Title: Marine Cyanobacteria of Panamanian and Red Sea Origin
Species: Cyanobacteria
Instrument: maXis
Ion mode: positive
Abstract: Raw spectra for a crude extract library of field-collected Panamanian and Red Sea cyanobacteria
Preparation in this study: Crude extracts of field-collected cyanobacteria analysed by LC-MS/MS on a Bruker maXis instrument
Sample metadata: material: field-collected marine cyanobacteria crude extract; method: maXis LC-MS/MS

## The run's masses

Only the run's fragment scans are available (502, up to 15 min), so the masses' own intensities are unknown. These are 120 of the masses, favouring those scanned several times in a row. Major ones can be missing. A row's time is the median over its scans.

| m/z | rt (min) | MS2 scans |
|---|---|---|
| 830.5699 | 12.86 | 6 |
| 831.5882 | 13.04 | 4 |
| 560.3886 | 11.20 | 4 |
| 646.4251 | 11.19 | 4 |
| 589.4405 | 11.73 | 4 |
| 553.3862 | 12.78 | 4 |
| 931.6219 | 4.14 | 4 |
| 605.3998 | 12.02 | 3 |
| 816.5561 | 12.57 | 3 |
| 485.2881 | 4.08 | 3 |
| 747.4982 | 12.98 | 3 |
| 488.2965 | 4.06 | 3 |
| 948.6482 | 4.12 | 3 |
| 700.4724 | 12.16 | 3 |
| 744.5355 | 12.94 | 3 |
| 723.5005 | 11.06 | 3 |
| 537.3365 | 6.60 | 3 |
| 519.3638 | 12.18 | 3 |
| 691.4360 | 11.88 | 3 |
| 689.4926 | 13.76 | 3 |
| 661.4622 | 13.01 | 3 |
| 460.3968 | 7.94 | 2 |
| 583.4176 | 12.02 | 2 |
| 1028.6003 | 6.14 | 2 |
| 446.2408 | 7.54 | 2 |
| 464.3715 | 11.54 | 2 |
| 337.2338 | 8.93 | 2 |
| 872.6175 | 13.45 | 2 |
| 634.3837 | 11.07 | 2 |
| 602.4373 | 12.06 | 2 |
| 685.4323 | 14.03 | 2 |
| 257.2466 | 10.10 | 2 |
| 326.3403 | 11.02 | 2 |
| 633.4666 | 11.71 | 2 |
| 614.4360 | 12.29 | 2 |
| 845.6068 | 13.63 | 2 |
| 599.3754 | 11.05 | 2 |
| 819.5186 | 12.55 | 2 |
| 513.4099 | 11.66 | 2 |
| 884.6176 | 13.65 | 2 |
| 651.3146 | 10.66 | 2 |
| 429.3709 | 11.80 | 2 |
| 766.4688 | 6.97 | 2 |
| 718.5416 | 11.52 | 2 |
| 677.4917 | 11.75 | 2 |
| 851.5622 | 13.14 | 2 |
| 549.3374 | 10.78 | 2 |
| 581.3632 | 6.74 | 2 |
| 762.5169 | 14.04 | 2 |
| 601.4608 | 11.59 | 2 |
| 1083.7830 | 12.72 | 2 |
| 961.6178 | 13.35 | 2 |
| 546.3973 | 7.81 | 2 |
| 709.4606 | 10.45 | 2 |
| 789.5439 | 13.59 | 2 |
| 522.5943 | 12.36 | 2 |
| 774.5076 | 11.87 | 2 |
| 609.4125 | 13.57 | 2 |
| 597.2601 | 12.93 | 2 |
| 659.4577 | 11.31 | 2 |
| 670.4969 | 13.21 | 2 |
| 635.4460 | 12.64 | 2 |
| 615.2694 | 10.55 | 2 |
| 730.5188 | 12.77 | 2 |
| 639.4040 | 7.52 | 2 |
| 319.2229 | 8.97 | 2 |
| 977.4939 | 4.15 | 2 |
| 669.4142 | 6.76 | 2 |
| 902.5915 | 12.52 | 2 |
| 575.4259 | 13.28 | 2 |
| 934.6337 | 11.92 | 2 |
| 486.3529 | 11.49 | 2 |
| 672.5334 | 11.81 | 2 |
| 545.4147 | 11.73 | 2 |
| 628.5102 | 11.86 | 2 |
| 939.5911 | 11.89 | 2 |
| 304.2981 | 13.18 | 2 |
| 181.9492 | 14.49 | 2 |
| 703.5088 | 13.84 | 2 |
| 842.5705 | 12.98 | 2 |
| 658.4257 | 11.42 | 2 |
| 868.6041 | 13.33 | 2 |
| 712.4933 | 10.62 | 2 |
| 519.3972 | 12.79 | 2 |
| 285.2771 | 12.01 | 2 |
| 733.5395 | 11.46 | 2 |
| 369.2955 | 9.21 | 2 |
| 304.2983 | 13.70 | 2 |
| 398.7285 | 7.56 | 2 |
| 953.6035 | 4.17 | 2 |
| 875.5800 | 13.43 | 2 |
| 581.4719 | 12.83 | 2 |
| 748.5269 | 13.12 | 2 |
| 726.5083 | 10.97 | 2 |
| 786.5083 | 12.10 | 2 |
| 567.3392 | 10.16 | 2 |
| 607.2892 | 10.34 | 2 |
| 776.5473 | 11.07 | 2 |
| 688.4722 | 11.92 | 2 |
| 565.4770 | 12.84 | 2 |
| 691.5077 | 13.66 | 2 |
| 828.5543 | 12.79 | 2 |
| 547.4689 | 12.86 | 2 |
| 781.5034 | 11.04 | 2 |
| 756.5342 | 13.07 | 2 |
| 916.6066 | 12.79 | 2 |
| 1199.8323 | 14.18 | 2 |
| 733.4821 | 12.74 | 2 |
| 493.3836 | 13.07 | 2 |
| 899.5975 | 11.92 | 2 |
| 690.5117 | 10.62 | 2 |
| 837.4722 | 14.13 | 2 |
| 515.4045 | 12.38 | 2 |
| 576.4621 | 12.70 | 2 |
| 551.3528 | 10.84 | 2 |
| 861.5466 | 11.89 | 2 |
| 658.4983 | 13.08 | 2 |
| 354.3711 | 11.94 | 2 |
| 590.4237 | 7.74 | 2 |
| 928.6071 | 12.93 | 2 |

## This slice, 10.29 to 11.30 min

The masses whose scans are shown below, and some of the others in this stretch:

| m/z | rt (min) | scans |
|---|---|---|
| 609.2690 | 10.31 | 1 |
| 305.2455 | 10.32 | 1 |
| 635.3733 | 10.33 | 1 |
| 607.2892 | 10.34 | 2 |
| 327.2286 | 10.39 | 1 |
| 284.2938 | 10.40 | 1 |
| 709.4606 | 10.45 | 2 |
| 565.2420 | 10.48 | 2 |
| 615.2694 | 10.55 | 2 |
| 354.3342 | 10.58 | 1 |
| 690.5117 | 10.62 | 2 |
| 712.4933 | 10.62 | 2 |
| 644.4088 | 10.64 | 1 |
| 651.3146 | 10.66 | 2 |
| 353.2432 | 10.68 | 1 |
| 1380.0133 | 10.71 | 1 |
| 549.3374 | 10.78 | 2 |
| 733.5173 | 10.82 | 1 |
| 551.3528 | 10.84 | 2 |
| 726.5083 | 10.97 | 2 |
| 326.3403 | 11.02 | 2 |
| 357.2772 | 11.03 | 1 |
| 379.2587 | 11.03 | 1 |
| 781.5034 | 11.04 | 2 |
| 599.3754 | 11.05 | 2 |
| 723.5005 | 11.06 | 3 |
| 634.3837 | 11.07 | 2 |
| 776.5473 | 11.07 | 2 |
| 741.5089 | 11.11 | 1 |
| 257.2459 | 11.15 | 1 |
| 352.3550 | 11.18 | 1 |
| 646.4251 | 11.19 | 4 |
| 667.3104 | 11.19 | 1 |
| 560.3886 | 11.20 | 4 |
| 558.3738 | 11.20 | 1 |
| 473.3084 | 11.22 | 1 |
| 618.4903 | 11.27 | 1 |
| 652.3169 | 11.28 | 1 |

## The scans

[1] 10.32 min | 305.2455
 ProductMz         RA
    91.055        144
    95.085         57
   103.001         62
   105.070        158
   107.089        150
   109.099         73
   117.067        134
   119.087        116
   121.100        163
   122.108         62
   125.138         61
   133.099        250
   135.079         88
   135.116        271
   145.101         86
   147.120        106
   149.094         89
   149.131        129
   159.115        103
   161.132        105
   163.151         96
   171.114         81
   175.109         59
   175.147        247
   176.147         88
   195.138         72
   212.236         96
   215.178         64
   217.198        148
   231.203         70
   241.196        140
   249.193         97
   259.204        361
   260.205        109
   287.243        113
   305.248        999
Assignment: The ion is C20H33O2+.
Peaks:
  305.248: C20H33O2+ precursor
  259.204: C18H27O+ loss of C2H6O
  241.196: C18H25+
  217.198: C16H25+ loss of C4H8O2
  215.178: C16H23+ loss of C4H10O2
  195.138: C12H19O2+
  175.147: C13H19+
  161.132: C12H17+
  159.115: C12H15+
  149.131: C11H17+
  149.094: C10H13O+
  145.101: C11H13+
  135.116: C10H15+
  121.100: C9H13+
  119.087: C9H11+
  105.070: C8H9+
  95.085: C7H11+
  91.055: C7H7+

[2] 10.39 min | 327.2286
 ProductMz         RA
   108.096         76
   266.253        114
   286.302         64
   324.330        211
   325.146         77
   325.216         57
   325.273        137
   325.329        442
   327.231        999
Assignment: The ion is C20H32NaO2+. Another ion of the same compound would help confirm this.

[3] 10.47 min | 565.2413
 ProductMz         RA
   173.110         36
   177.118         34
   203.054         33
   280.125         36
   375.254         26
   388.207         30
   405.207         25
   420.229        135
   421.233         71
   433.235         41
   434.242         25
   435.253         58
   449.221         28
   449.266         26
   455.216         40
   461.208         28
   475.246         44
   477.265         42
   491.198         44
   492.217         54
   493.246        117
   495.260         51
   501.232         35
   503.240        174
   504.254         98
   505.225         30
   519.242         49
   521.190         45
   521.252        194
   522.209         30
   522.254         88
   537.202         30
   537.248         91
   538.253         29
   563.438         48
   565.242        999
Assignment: Tentative composition C30H38NaO9+.
Peaks:
  565.242: C30H38NaO9+ precursor
  537.248: C29H38NaO8+ loss of CO
  521.252: C29H38NaO7+ loss of CO2
  519.242: C29H36NaO7+ loss of CH2O2
  503.240: C29H36NaO6+ loss of CH2O3
  491.198: C27H32NaO7+ loss of C3H6O2
  455.216: C28H32NaO4+
  449.221: C24H33O8+

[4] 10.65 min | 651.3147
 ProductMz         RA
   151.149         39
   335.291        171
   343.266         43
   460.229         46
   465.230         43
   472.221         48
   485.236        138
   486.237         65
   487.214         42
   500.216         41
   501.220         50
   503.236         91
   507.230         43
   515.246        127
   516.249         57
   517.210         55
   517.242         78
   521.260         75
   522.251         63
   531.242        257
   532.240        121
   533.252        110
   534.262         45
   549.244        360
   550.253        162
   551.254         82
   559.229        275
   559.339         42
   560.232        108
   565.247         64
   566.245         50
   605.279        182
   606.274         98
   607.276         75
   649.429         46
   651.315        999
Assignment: Likely formula C38H42N4O6 ([M+H]+, ion C38H43N4O6+). A better scan would help confirm this.
Peaks:
  651.315: C38H43N4O6+ precursor
  607.276: C37H39N2O6+ loss of CH4N2
  605.279: C36H37N4O5+ loss of C2H6O
  566.245: C37H32N3O3+
  559.229: C35H31N2O5+
  551.254: C34H35N2O5+
  533.252: C33H33N4O3+
  531.242: C33H31N4O3+
  522.251: C36H32N3O+
  503.236: C33H31N2O3+
  501.220: C33H29N2O3+
  500.216: C29H30N3O5+
  472.221: C28H30N3O4+
  343.266: C23H35O2+
  151.149: C11H19+

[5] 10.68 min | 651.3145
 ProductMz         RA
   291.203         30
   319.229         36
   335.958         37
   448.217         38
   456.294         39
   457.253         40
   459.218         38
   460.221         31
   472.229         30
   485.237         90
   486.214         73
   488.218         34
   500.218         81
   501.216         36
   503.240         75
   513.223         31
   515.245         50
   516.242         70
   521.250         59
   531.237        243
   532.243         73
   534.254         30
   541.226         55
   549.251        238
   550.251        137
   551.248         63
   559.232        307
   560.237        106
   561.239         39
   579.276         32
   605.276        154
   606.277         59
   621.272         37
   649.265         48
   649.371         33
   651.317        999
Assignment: Likely formula C38H42N4O6 ([M+H]+, ion C38H43N4O6+). Class: Tetrapyrroles and derivatives.
Peaks:
  651.317: C38H43N4O6+ precursor
  621.272: C36H37N4O6+ loss of C2H6
  605.276: C36H37N4O5+ loss of C2H6O
  550.251: C37H32N3O2+
  549.251: C33H33N4O4+
  531.237: C33H31N4O3+
  513.223: C32H33O6+
  486.214: C32H28N3O2+
  472.229: C33H30NO2+
  460.221: C27H30N3O4+
  319.229: C20H31O3+
  291.203: C12H27N4O4+

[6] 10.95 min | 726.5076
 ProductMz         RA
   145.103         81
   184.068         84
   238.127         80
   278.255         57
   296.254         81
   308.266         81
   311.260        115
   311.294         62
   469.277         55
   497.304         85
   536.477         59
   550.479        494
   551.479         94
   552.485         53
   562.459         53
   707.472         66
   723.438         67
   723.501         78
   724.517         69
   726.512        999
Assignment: Likely formula C38H73NO10 ([M+Na]+, ion C38H73NNaO10+). Class: Sphingolipids. Another ion of the same compound would help confirm this.
Peaks:
  726.512: C38H73NNaO10+ precursor
  550.479: C32H65NNaO4+
  497.304: C25H46NaO8+
  469.277: C23H42NaO8+
  311.294: C20H39O2+
  311.260: C19H35O3+
  296.254: C16H35NNaO2+
  238.127: C9H20NO6+

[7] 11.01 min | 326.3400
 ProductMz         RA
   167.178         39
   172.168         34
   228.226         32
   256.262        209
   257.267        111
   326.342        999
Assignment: Likely amylamine-C16:0, CCCCCCCCCCCCCCCC(=O)NCCCCC or a close isomer (C21H43NO, [M+H]+). Class: Fatty Acyls.
Structure candidates for C21H43NO [M+H]+, most likely first:
  amylamine-C16:0, CCCCCCCCCCCCCCCC(=O)NCCCCC 37%
  N-(3-methylbutyl)hexadecanamide, CCCCCCCCCCCCCCCC(=O)NCCC(C)C 7%
  N-heptyltetradecanamide, CCCCCCCCCCCCCC(=O)NCCCCCCC 5%
  none of these 51%
Peaks:
  326.342: C21H44NO+ precursor
  256.262: C16H34NO+ loss of C5H10
  172.168: C10H22NO+
  167.178: C12H23+

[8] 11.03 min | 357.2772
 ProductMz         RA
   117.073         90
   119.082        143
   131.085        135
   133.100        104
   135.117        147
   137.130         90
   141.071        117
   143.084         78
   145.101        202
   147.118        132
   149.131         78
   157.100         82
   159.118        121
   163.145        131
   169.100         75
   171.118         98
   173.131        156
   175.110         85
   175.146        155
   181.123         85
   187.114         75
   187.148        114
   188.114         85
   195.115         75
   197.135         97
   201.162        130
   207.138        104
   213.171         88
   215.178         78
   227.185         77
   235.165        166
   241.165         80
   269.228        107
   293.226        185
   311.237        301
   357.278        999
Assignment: Tentative composition C24H37O2+.
Peaks:
  357.278: C24H37O2+ precursor
  311.237: C22H31O+ loss of C2H6O
  293.226: C22H29+
  269.228: C20H29+ loss of C4H8O2
  215.178: C16H23+
  207.138: C13H19O2+
  201.162: C15H21+
  197.135: C15H17+
  195.115: C15H15+
  187.148: C14H19+
  187.114: C13H15O+
  181.123: C11H17O2+
  175.146: C13H19+
  175.110: C12H15O+
  173.131: C13H17+
  171.118: C13H15+
  169.100: C13H13+
  159.118: C12H15+
  157.100: C12H13+
  149.131: C11H17+
  147.118: C11H15+
  145.101: C11H13+
  143.084: C11H11+
  141.071: C11H9+
  135.117: C10H15+
  133.100: C10H13+
  131.085: C10H11+

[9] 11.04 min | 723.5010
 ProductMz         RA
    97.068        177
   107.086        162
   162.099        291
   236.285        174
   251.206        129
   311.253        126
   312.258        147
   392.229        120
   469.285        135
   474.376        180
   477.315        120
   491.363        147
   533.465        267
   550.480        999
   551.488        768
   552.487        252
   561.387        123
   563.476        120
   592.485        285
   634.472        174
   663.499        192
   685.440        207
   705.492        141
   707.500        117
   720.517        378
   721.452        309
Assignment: Tentative composition C39H73NaO8P+. Another ion of the same compound would help confirm this.
Peaks:
  107.086: C8H11+

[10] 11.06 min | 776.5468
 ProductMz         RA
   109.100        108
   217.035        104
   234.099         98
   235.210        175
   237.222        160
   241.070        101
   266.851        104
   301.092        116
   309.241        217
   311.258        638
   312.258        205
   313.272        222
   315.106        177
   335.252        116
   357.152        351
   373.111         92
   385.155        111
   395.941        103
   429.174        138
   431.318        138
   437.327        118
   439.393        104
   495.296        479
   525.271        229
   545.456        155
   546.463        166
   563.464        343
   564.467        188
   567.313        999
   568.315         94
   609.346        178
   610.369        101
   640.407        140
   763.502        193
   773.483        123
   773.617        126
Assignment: Tentative composition C41H79NO10P+.
Peaks:
  610.369: C29H57NO10P+
  545.456: C35H61O4+
  437.327: C26H45O5+
  313.272: C19H37O3+
  311.258: C19H35O3+
  309.241: C19H33O3+
  241.070: C11H13O6+
  237.222: C16H29O+
  234.099: C9H16NO6+
  217.035: C8H9O7+
  109.100: C8H13+

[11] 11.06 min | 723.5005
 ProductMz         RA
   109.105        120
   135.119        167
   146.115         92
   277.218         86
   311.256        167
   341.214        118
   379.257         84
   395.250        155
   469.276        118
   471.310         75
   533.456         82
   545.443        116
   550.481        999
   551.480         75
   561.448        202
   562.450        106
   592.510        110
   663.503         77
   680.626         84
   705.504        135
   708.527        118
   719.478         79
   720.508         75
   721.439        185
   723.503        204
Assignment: Tentative composition C39H73NaO8P+. Another ion of the same compound would help confirm this.
Peaks:
  277.218: C18H29O2+

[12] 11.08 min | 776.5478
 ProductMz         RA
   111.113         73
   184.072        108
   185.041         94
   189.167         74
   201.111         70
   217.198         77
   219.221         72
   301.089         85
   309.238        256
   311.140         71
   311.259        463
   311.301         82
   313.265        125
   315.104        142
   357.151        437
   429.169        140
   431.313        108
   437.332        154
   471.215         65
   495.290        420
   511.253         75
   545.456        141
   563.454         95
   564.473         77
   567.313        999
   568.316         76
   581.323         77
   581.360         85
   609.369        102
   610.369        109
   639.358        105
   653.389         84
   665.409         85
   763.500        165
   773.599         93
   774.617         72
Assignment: A weak lead: PS 35:1, C41H78NO10P, [M+H]+.
Peaks:
  610.369: C29H57NO10P+
  545.456: C35H61O4+
  311.259: C19H35O3+
  201.111: C10H17O4+
  184.072: C5H15NO4P+

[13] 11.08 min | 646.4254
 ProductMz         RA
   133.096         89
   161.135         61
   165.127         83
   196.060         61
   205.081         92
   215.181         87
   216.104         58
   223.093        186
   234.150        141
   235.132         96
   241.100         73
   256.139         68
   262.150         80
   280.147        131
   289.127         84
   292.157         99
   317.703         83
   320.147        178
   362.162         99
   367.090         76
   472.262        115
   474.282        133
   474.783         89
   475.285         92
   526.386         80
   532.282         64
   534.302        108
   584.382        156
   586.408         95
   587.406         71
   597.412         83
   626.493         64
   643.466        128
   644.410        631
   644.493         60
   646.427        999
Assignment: Tentative composition C35H61NNaO8+. A better scan would help confirm this.

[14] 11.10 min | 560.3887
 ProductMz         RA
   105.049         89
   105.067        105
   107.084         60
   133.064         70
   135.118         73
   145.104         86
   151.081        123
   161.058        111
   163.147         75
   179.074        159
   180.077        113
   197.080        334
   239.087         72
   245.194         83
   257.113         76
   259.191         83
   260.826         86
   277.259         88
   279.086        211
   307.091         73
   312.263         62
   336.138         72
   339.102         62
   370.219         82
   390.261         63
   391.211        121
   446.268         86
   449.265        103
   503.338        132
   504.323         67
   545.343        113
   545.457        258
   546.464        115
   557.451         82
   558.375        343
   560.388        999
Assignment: Tentative composition C31H55NNaO6+. A better scan would help confirm this.

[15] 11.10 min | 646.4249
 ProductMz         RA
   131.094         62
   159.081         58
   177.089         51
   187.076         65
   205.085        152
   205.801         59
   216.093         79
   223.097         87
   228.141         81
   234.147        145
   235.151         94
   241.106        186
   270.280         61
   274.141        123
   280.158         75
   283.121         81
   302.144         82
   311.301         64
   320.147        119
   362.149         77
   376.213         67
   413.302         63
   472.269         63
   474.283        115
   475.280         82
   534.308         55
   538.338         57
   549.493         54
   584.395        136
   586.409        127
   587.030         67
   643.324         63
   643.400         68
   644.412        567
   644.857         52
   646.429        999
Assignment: Tentative composition C35H61NNaO8+. A better scan would help confirm this.
Peaks:
  646.429: C35H61NNaO8+ precursor
  586.409: C33H57NNaO6+ loss of C2H4O2
  534.308: C27H45NNaO8+
  474.283: C25H41NNaO6+
  472.269: C25H39NNaO6+
  280.158: C15H22NO4+
  270.280: C17H36NO+
  223.097: C12H15O4+
  187.076: C12H11O2+
  177.089: C9H14NaO2+
  159.081: C11H11O+

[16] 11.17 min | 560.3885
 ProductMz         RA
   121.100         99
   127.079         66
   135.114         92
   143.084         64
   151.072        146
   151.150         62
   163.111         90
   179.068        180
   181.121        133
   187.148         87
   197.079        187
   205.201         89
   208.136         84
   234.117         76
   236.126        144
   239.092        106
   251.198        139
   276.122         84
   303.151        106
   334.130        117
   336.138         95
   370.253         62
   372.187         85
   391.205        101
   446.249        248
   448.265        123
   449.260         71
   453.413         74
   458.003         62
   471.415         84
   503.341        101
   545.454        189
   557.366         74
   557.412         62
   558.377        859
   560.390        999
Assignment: Tentative composition C31H55NNaO6+. A better scan would help confirm this.
Peaks:
  560.390: C31H55NNaO6+ precursor
  448.265: C23H39NNaO6+
  446.249: C23H37NNaO6+
  391.205: C20H32NaO6+
  370.253: C18H37NNaO5+
  336.138: C15H23NNaO6+
  334.130: C15H21NNaO6+
  251.198: C14H28NaO2+
  208.136: C12H18NO2+
  163.111: C11H15O+
  151.150: C11H19+
  151.072: C7H12NaO2+

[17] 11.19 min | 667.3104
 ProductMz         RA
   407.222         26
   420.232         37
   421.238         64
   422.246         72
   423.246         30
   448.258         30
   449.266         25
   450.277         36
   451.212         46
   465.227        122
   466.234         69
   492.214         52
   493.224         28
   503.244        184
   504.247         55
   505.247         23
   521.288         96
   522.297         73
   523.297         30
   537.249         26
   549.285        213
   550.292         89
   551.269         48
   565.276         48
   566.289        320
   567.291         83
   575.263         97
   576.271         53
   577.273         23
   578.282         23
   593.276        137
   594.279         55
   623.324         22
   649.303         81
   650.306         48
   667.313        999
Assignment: Likely formula C38H42N4O7 ([M+H]+, ion C38H43N4O7+). Class: Tetrapyrroles and derivatives.
Structure candidates for C38H42N4O7 [M+H]+, most likely first:
  C=Cc1c(C)c2cc3nc(c4c5nc(cc6[nH]c(cc1[nH]2)c(C)c6CC)C(C)=C5C(=O)OC4(O)C(=O)OCC)C(CCC(=O)OCC)C3C 44%
  COC(=O)CCC1=C(C)C2=NC1=CC1=NC(=Cc3[nH]c(c(=C(C)O)c3C)=CC3=NC(=C2)C(CCC(=O)OC)=C3C)C(C)=C1CCC(=O)OC 6%
  CCOC(=O)CC(O)=c1c(C)c2[nH]c1=CC1=NC(=CC3=NC(=CC4=NC(=C2)C(C)=C4CCC(=O)OC)C(CCC(=O)OC)=C3C)C(C)=C1C 4%
  none of these 46%
Peaks:
  667.313: C38H43N4O7+ precursor
  649.303: C38H41N4O6+ loss of H2O
  623.324: C37H43N4O5+ loss of CO2
  593.276: C35H37N4O5+ loss of C3H6O2
  578.282: C32H40N3O7+ loss of C6H3N
  575.263: C35H35N4O4+ loss of C3H8O3

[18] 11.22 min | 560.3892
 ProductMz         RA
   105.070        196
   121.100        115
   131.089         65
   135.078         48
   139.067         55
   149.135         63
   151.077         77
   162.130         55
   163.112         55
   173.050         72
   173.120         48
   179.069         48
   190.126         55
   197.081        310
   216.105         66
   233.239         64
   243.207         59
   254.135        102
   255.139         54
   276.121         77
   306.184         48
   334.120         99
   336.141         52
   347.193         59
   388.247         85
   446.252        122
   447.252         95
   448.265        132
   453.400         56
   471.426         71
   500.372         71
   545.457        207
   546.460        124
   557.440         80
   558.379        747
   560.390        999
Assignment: Tentative composition C31H55NNaO6+. A better scan would help confirm this.

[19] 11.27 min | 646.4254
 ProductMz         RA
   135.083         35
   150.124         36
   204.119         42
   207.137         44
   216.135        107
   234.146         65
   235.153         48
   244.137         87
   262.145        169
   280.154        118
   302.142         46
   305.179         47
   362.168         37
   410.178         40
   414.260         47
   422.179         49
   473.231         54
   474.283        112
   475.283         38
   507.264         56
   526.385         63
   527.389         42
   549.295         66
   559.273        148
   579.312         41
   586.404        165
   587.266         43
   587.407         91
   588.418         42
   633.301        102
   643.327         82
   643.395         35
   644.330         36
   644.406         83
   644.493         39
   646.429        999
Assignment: Tentative composition C35H61NNaO8+. A better scan would help confirm this.
Peaks:
  646.429: C35H61NNaO8+ precursor
  588.418: C33H59NNaO6+ loss of C2H2O2
  586.404: C33H57NNaO6+ loss of C2H4O2
  474.283: C25H41NNaO6+
  422.179: C19H29NNaO8+
  414.260: C23H37NNaO4+
  302.142: C17H20NO4+
  262.145: C15H20NO3+
  235.153: C11H23O5+
  234.146: C12H21NNaO2+
  216.135: C12H19NNaO+
  150.124: C8H17NNa+

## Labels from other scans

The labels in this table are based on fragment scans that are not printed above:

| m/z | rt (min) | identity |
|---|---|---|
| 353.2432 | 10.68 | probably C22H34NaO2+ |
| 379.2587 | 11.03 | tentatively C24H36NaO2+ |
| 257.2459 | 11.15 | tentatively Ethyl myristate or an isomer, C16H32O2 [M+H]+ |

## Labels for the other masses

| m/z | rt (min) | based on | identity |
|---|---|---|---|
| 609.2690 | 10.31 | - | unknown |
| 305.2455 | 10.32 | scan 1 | C20H33O2+ |
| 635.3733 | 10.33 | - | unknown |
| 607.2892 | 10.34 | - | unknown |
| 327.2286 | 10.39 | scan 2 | probably C20H32NaO2+ |
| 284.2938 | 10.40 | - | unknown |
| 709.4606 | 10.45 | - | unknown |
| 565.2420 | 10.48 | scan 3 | tentatively C30H38NaO9+ |
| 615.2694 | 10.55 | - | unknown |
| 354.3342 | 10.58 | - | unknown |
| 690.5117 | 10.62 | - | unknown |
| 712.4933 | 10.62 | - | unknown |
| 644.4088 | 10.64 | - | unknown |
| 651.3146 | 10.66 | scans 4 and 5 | probably C38H42N4O6 [M+H]+ |
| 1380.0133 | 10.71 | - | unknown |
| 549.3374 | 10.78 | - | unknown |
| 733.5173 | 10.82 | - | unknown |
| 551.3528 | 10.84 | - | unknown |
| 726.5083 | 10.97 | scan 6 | probably C38H73NO10 [M+Na]+ |
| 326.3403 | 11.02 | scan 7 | likely amylamine-C16:0 or an isomer, C21H43NO [M+H]+, usually a lab contaminant |
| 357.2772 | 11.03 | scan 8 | tentatively C24H37O2+ |
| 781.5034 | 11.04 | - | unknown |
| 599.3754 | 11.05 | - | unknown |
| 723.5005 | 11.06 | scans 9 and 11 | tentatively C39H73NaO8P+ |
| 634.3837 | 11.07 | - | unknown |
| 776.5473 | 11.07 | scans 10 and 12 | tentatively PS 35:1, C41H78NO10P [M+H]+ |
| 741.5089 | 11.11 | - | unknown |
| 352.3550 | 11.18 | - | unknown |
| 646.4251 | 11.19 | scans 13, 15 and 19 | tentatively C35H61NNaO8+ |
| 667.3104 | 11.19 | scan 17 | probably C38H42N4O7 [M+H]+ |
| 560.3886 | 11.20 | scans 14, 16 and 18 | tentatively C31H55NNaO6+ |
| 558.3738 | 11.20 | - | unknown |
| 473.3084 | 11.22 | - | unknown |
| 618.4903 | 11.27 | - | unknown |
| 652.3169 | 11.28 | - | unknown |